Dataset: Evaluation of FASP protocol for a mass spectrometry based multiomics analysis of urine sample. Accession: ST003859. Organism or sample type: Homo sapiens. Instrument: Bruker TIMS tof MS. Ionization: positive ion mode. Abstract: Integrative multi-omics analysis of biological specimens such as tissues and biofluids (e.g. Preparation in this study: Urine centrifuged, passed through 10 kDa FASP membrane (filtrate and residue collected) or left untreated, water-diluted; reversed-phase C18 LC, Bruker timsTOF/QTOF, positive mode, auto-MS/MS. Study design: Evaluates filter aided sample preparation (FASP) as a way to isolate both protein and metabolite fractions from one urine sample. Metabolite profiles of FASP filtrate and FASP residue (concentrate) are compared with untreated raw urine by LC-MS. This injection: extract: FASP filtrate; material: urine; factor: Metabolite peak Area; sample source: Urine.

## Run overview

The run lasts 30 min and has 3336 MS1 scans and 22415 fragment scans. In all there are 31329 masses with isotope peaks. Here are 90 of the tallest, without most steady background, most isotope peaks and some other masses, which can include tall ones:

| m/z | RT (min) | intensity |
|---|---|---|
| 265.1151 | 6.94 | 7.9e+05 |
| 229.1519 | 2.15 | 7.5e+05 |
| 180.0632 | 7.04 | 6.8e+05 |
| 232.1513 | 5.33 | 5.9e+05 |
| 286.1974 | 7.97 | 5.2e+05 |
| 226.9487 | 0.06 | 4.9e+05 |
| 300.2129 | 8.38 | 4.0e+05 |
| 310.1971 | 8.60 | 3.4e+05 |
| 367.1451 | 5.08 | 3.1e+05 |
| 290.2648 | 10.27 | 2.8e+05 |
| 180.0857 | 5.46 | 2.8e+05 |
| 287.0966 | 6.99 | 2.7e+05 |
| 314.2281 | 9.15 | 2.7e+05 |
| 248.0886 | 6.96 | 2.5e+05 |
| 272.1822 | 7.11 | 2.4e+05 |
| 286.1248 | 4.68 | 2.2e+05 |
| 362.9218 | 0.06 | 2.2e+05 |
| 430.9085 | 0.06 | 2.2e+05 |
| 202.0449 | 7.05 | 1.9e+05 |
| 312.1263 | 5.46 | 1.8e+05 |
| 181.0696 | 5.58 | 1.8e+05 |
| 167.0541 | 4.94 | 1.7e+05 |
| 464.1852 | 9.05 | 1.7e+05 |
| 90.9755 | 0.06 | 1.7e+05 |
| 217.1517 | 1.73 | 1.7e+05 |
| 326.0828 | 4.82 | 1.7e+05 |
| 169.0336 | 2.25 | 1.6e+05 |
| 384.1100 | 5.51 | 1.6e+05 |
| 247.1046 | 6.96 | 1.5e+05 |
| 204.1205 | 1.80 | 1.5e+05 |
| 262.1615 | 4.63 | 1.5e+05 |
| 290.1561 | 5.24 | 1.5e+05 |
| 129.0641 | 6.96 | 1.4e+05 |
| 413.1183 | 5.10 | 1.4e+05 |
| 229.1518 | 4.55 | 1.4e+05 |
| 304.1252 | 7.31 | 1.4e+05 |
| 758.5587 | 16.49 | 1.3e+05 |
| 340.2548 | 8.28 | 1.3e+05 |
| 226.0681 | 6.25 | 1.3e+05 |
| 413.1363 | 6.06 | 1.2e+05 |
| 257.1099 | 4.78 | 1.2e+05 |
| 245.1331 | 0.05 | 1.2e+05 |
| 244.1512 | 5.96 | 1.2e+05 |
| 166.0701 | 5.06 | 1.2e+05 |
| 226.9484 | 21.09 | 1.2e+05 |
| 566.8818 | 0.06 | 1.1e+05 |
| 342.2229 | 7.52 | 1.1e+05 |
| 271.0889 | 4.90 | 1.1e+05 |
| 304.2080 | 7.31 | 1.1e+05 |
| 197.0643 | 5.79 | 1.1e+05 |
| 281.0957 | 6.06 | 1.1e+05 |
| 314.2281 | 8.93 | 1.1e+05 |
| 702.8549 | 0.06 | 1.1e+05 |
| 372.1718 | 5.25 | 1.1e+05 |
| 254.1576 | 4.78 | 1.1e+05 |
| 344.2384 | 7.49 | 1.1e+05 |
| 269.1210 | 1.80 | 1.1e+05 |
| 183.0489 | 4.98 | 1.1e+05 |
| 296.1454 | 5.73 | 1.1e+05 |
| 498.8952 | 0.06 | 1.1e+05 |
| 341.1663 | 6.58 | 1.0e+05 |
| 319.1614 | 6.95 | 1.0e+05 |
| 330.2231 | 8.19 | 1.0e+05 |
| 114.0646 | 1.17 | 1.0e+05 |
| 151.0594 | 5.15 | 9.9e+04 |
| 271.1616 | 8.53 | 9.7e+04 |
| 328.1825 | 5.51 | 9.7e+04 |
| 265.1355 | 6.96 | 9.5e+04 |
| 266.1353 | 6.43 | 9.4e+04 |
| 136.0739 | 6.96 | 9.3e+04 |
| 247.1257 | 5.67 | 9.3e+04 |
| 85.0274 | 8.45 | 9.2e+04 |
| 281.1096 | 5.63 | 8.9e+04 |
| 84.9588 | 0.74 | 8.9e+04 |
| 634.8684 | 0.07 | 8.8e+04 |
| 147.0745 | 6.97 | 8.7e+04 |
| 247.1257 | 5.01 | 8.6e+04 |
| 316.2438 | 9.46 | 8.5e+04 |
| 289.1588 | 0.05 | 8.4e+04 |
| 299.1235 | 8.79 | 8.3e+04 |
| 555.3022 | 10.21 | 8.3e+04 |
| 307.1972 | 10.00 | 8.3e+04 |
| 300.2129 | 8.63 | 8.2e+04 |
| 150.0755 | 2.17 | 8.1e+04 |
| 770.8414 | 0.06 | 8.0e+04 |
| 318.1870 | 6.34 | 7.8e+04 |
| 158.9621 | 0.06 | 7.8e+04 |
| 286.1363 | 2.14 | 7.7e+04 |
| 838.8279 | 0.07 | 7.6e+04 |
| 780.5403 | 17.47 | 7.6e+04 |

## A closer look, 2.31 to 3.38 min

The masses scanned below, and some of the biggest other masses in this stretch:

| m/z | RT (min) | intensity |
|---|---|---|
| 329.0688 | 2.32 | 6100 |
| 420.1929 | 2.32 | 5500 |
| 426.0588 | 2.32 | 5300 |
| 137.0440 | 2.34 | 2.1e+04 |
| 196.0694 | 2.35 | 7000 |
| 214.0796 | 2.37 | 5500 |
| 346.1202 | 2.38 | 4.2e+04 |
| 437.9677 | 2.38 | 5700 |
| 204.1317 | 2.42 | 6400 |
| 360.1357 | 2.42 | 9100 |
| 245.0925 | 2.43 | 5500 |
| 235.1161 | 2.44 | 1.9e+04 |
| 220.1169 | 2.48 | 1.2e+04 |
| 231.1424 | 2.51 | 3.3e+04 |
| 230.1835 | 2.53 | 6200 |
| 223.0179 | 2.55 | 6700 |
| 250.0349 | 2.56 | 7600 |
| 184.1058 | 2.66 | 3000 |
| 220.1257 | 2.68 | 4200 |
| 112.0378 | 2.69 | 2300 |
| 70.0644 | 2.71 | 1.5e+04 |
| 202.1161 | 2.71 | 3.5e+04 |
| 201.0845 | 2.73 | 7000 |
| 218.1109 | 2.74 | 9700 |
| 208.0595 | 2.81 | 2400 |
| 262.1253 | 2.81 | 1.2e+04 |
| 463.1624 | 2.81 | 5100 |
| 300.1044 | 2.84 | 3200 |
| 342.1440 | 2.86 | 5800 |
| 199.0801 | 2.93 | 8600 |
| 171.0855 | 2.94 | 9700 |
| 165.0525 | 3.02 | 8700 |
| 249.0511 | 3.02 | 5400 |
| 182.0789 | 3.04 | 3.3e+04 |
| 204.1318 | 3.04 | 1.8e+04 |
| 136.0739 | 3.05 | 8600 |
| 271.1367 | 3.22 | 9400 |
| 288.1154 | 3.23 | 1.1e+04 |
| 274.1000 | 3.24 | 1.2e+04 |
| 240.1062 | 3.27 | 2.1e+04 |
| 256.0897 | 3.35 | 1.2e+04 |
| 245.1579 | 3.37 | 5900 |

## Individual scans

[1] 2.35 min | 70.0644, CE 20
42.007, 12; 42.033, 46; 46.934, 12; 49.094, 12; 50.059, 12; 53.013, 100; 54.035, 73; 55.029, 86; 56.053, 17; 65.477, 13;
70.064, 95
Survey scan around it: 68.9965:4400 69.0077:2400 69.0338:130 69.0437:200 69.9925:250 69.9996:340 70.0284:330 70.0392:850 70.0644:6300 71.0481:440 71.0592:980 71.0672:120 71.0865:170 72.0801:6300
The ion is C4H8N+. A better scan would help confirm this.

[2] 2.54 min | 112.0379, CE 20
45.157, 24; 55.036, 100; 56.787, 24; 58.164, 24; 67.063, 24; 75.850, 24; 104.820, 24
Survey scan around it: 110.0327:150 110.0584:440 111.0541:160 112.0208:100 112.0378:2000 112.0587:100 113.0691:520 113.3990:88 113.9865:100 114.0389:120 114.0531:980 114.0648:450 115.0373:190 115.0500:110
The ion is C5H6NO2+. A better scan would help confirm this. Some main peaks are unassigned, so the spectrum may be mixed.

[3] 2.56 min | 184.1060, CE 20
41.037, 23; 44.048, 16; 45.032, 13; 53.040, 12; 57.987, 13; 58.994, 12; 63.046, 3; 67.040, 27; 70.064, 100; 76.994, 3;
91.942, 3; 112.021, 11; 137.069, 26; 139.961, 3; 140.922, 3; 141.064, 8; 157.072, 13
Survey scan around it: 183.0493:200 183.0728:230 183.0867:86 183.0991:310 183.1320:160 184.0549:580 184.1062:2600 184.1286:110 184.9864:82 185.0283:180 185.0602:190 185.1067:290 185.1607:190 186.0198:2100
The ion is C8H14N3O2+. A better scan would help confirm this. Estimated probability 0.91.
Assigned peaks: 141.064 C6H9N2O2+; 137.069 C7H9N2O+; 70.064 C4H8N+; 53.040 C4H5+; 45.032 C2H5O+; 44.048 C2H6N+; 41.037 C3H5+

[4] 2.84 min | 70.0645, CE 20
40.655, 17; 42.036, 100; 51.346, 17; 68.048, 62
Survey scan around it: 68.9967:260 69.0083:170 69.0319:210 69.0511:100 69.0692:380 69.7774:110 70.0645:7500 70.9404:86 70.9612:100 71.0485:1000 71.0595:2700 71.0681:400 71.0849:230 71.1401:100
The ion is C4H8N+. A better scan would help confirm this. Some main peaks are unassigned, so the spectrum may be mixed.

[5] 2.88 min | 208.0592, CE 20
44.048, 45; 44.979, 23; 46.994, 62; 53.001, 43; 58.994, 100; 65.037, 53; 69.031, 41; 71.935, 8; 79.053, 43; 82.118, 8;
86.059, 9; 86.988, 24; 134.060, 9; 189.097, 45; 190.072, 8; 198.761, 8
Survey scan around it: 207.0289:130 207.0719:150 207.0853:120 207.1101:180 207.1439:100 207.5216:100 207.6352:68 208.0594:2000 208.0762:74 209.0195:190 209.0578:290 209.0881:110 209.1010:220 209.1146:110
Small ions: 86.059 C4H8NO+, 44.048 C2H6N+. Formula: undetermined. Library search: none.

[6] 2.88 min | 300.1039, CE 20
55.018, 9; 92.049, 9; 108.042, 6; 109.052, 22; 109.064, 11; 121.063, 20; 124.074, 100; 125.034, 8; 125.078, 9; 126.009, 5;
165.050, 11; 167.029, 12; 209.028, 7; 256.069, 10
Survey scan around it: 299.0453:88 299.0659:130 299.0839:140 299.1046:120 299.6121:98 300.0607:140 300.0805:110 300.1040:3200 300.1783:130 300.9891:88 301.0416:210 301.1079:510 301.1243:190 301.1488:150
Best ion formula, uncertain: C13H18NO7+. A better scan would help confirm this. Estimated probability 0.73.
Assigned peaks: 124.074 C7H10NO+; 121.063 C8H9O+; 109.064 C7H9O+; 92.049 C6H6N+; 55.018 C3H3O+

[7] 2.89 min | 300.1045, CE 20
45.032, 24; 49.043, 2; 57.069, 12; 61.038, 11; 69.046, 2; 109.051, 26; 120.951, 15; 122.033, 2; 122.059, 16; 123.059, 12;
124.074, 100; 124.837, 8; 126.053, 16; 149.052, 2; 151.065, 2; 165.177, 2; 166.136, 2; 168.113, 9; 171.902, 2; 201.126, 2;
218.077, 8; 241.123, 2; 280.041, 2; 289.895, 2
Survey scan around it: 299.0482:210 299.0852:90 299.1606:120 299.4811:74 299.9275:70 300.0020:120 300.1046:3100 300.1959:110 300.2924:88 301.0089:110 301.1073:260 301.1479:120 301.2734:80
Best ion formula, uncertain: C13H18NO7+. A better scan would help confirm this. Estimated probability 0.74.
Assigned peaks: 126.053 C6H8NO2+; 124.074 C7H10NO+; 122.059 C7H8NO+; 109.051 C3H9O4+; 57.069 C4H9+; 45.032 C2H5O+

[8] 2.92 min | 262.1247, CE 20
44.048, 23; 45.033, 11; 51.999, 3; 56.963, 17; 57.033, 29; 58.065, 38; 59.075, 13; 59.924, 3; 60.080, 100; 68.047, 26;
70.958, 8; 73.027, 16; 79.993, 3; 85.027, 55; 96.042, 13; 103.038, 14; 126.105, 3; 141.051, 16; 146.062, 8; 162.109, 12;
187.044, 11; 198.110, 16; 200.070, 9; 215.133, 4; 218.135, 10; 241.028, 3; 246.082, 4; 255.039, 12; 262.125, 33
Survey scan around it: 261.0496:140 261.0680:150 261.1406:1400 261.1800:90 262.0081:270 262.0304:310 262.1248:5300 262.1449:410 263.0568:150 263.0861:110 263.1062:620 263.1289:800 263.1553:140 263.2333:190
Best ion formula, uncertain: C11H20NO6+. Estimated probability 0.58.
Assigned peaks: 262.125 C11H20NO6+ precursor; 198.110 C10H16NO3+; 103.038 C4H7O3+; 96.042 C5H6NO+; 85.027 C4H5O2+; 73.027 C3H5O2+; 68.047 C4H6N+; 60.080 C3H10N+; 58.065 C3H8N+; 57.033 C3H5O+; 45.033 C2H5O+; 44.048 C2H6N+

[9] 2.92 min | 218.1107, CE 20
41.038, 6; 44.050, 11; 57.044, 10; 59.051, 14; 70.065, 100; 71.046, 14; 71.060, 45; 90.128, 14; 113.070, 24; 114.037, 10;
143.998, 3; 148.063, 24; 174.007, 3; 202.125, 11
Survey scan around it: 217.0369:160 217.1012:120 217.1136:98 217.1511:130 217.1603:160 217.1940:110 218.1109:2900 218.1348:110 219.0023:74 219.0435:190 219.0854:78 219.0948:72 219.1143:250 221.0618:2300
Best ion formula, uncertain: C8H16N3O4+. Estimated probability 0.63. Likely class: Carboxylic acids and derivatives.
Assigned peaks: 113.070 C5H9N2O+; 71.060 C3H7N2+; 70.065 C4H8N+; 59.051 C3H7O+; 57.044 C2H5N2+; 44.050 C2H6N+; 41.038 C3H5+
Possible structures for C8H15N3O4 [M+H]+ (probability): Acetylcitrulline, CC(=O)NC(CCCNC(N)=O)C(=O)O: 0.43; something else: 0.57

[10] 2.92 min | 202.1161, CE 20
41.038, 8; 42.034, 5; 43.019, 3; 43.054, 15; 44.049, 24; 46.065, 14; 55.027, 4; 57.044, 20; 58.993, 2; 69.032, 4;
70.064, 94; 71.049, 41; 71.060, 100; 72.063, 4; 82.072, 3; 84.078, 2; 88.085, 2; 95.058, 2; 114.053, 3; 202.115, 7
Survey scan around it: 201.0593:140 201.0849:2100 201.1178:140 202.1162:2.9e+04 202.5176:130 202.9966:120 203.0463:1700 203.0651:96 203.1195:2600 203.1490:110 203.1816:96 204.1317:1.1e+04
C8H16N3O3+; most likely C8H15N3O3 as [M+H]+. No structure assigned. Estimated probability 0.98. Likely class: Carboxylic acids and derivatives.
Assigned peaks: 202.115 C8H16N3O3+ precursor; 71.060 C3H7N2+; 71.049 C4H7O+; 70.064 C4H8N+; 69.032 C4H5O+; 57.044 C2H5N2+; 46.065 C2H8N+; 44.049 C2H6N+; 43.054 C3H7+; 42.034 C2H4N+; 41.038 C3H5+
Possible structures for C8H15N3O3 [M+H]+ (probability): 2-Oxo-5-(3,3-dimethylguanidine-1-yl)pentanoic acid, CN(C)C(N)=NCCCC(=O)C(=O)O: 0.35; 5-(3,3'-dimethylguanidino)-2-oxopentanoate, CN=C(NC)NCCCC(=O)C(=O)O: 0.26; CN(C)NC=NCCCC(=O)C(=O)O: 0.05; something else: 0.34

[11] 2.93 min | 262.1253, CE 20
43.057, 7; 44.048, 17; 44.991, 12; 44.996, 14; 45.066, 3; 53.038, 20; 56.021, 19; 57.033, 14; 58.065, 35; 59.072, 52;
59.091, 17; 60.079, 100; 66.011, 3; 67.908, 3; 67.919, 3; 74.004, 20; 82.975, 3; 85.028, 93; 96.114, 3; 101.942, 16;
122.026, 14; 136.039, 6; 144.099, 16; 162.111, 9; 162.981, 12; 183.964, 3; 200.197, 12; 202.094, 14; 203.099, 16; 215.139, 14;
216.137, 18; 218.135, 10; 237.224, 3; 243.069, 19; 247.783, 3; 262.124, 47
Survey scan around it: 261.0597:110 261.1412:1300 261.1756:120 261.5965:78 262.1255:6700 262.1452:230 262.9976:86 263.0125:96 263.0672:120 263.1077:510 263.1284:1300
Level 3: CAR 4:1;O2 | C11H19NO6 | [M+H]+.
Assigned peaks: 218.135 C10H20NO4+; 162.111 C7H16NO3+; 136.039 C7H6NO2+; 85.028 C4H5O2+; 60.079 C3H10N+; 58.065 C3H8N+; 57.033 C3H5O+; 53.038 C4H5+; 44.996 CHO2+; 44.048 C2H6N+

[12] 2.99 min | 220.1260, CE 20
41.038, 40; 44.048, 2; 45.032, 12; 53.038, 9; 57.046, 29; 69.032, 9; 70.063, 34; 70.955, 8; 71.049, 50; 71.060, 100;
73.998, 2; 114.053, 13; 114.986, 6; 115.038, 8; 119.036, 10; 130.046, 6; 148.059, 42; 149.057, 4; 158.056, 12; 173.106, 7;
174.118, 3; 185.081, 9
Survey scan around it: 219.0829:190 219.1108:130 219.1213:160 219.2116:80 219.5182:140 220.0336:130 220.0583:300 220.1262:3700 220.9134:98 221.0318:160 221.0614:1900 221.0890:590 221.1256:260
Best ion formula, uncertain: C8H18N3O4+. This ion alone may not settle the call. Estimated probability 0.58.
Assigned peaks: 158.056 C5H8N3O3+; 148.059 C5H10NO4+; 115.038 C5H7O3+; 114.053 C5H8NO2+; 71.060 C3H7N2+; 71.049 C4H7O+; 70.063 C4H8N+; 69.032 C4H5O+; 53.038 C4H5+; 45.032 C2H5O+; 41.038 C3H5+

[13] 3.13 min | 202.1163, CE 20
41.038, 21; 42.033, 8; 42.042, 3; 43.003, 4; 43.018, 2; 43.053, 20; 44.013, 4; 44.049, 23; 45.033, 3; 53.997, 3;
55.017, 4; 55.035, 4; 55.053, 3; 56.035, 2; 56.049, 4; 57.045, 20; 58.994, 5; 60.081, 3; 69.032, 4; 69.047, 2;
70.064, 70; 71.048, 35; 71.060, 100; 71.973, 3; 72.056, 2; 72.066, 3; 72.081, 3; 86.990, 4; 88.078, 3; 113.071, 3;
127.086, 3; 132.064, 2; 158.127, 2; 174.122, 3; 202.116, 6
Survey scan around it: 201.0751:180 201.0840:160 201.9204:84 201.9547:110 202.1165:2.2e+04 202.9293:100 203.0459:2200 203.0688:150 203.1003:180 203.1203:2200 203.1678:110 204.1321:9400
C8H16N3O3+; most likely C8H15N3O3 as [M+H]+. No structure assigned. Estimated probability 0.96. Likely class: Carboxylic acids and derivatives.
Assigned peaks: 202.116 C8H16N3O3+ precursor; 71.060 C3H7N2+; 71.048 C4H7O+; 70.064 C4H8N+; 69.032 C4H5O+; 57.045 C2H5N2+; 44.049 C2H6N+; 43.053 C3H7+; 42.033 C2H4N+; 41.038 C3H5+
Possible structures for C8H15N3O3 [M+H]+ (probability): 2-Oxo-5-(3,3-dimethylguanidine-1-yl)pentanoic acid, CN(C)C(N)=NCCCC(=O)C(=O)O: 0.34; 5-(3,3'-dimethylguanidino)-2-oxopentanoate, CN=C(NC)NCCCC(=O)C(=O)O: 0.26; CN(C)NC=NCCCC(=O)C(=O)O: 0.05; something else: 0.35

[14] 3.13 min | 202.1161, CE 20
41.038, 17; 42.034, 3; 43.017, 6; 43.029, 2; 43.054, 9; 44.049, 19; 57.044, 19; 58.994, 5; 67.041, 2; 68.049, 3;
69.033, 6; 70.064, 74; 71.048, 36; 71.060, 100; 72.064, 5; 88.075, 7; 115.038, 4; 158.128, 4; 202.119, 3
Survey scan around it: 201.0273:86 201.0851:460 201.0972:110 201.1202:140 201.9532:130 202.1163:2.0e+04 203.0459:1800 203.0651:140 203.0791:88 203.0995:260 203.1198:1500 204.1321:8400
C8H16N3O3+; most likely C8H15N3O3 as [M+H]+. No structure assigned. Estimated probability 0.97. Likely class: Carboxylic acids and derivatives.
Assigned peaks: 202.119 C8H16N3O3+ precursor; 88.075 C4H10NO+; 71.060 C3H7N2+; 71.048 C4H7O+; 70.064 C4H8N+; 69.033 C4H5O+; 57.044 C2H5N2+; 44.049 C2H6N+; 43.054 C3H7+; 43.017 C2H3O+; 41.038 C3H5+
Possible structures for C8H15N3O3 [M+H]+ (probability): 2-Oxo-5-(3,3-dimethylguanidine-1-yl)pentanoic acid, CN(C)C(N)=NCCCC(=O)C(=O)O: 0.35; 5-(3,3'-dimethylguanidino)-2-oxopentanoate, CN=C(NC)NCCCC(=O)C(=O)O: 0.26; CN(C)NC=NCCCC(=O)C(=O)O: 0.05; something else: 0.34

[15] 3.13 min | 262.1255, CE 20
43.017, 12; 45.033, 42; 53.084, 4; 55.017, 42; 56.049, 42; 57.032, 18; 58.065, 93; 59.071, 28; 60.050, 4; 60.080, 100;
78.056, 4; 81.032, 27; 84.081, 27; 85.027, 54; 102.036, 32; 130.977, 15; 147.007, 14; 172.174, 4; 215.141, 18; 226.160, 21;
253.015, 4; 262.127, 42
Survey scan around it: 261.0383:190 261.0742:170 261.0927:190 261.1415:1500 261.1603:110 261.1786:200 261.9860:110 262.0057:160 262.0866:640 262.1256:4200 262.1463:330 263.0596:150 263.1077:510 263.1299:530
CAR 4:1;O2, C11H19NO6, [M+H]+; acylcarnitine by its class-specific fragments.
Assigned peaks: 262.127 C11H20NO6+ precursor; 85.027 C4H5O2+; 84.081 C5H10N+; 81.032 C5H5O+; 78.056 C2H8NO2+; 60.080 C3H10N+; 58.065 C3H8N+; 57.032 C3H5O+; 56.049 C3H6N+; 55.017 C3H3O+; 45.033 C2H5O+; 43.017 C2H3O+

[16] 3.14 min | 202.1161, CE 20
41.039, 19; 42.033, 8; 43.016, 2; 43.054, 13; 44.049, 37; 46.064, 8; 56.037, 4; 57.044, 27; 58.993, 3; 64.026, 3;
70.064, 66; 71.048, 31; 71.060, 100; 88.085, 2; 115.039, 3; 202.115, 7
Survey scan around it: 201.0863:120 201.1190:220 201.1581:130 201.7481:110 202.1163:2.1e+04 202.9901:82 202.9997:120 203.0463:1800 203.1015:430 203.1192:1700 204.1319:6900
C8H16N3O3+; most likely C8H15N3O3 as [M+H]+. No structure assigned. Estimated probability 0.98. Likely class: Carboxylic acids and derivatives.
Assigned peaks: 71.060 C3H7N2+; 71.048 C4H7O+; 70.064 C4H8N+; 57.044 C2H5N2+; 46.064 C2H8N+; 44.049 C2H6N+; 43.054 C3H7+; 42.033 C2H4N+; 41.039 C3H5+
Possible structures for C8H15N3O3 [M+H]+ (probability): 2-Oxo-5-(3,3-dimethylguanidine-1-yl)pentanoic acid, CN(C)C(N)=NCCCC(=O)C(=O)O: 0.35; 5-(3,3'-dimethylguanidino)-2-oxopentanoate, CN=C(NC)NCCCC(=O)C(=O)O: 0.26; CN(C)NC=NCCCC(=O)C(=O)O: 0.05; something else: 0.34

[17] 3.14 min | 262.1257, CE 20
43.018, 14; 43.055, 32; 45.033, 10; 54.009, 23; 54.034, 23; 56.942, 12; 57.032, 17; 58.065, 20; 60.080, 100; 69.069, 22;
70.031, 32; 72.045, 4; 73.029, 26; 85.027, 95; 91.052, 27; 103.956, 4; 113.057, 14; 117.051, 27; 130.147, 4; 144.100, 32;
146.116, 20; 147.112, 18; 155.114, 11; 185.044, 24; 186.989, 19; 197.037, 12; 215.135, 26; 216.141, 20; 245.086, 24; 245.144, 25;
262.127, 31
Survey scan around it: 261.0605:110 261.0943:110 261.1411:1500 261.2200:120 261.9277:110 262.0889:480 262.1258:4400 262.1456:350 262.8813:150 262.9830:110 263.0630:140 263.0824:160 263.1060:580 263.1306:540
[M+H]+ of CAR 4:1;O2, C11H19NO6 (rule-based lipid annotation).
Assigned peaks: 262.127 C11H20NO6+ precursor; 185.044 C8H9O5+; 146.116 C7H16NO2+; 144.100 C7H14NO2+; 91.052 C7H7+; 85.027 C4H5O2+; 73.029 C3H5O2+; 72.045 C3H6NO+; 69.069 C5H9+; 60.080 C3H10N+; 58.065 C3H8N+; 57.032 C3H5O+; 54.034 C3H4N+; 45.033 C2H5O+; 43.055 C3H7+; 43.018 C2H3O+

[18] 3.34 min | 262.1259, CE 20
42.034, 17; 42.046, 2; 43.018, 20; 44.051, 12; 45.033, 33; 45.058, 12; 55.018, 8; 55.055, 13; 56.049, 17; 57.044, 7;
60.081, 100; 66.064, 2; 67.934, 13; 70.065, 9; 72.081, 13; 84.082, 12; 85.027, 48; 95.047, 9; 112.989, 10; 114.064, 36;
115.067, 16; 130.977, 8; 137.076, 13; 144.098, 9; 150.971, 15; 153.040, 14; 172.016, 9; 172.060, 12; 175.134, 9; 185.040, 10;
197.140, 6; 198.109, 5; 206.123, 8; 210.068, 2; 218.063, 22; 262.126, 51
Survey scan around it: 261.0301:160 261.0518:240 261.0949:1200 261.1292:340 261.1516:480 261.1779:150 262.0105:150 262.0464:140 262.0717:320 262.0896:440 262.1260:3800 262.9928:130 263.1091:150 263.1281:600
Lipid: CAR 4:1;O2 (C11H19NO6, [M+H]+).
Assigned peaks: 262.126 C11H20NO6+ precursor; 218.063 C8H12NO6+; 175.134 C9H19O3+; 172.060 C7H10NO4+; 153.040 C4H9O6+; 95.047 C6H7O+; 85.027 C4H5O2+; 72.081 C4H10N+; 70.065 C4H8N+; 60.081 C3H10N+; 56.049 C3H6N+; 55.055 C4H7+; 55.018 C3H3O+; 45.033 C2H5O+; 44.051 C2H6N+; 43.018 C2H3O+; 42.034 C2H4N+

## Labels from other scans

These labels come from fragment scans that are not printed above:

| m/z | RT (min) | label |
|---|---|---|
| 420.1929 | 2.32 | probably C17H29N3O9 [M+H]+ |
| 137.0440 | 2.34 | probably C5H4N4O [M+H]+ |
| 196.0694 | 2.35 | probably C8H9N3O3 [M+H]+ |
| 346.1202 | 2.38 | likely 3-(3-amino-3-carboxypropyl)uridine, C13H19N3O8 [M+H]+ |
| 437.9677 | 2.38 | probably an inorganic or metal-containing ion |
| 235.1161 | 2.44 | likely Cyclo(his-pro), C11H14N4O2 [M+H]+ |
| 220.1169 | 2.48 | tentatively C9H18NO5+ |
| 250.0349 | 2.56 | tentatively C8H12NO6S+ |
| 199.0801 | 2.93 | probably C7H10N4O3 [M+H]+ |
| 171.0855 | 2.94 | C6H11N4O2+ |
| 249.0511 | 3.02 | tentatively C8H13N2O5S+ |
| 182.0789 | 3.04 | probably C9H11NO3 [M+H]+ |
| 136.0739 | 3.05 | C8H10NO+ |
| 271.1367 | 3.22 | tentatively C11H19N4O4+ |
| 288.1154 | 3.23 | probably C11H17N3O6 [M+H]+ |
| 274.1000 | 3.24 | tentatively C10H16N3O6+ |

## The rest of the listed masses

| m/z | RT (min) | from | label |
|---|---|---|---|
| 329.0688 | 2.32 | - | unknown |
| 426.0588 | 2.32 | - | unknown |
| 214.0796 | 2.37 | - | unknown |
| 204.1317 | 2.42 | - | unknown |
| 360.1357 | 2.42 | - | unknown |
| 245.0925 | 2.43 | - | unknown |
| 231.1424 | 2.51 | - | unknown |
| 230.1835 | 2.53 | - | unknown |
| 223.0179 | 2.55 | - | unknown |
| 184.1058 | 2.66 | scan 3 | probably C8H14N3O2+ |
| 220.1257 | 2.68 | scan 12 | tentatively C8H18N3O4+ |
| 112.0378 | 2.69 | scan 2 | probably C5H6NO2+ (the spectrum may be mixed) |
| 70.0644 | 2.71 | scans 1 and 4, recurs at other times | probably C4H8N+ (perhaps background, or a peak's tail) |
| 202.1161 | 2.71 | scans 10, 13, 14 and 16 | probably C8H15N3O3 [M+H]+ |
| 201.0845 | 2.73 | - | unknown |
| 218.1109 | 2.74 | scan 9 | tentatively C8H16N3O4+ |
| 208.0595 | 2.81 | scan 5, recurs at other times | unknown (perhaps background, or a peak's tail) |
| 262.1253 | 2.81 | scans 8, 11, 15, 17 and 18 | CAR 4:1;O2, C11H19NO6 [M+H]+ |
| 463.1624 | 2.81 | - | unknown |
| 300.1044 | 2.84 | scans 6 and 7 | tentatively C13H18NO7+ |
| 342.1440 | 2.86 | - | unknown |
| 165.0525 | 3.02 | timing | probably [M+H-NH3]+ of the molecule that gives 182.0789 (C9H11NO3) |
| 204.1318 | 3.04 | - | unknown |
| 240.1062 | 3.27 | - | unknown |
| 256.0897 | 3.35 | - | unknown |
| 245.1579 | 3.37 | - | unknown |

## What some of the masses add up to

- At 3.04 min, 2 masses probably come from one molecule, C9H11NO3: 182.0789 [M+H]+ and 165.0525 [M+H-NH3]+.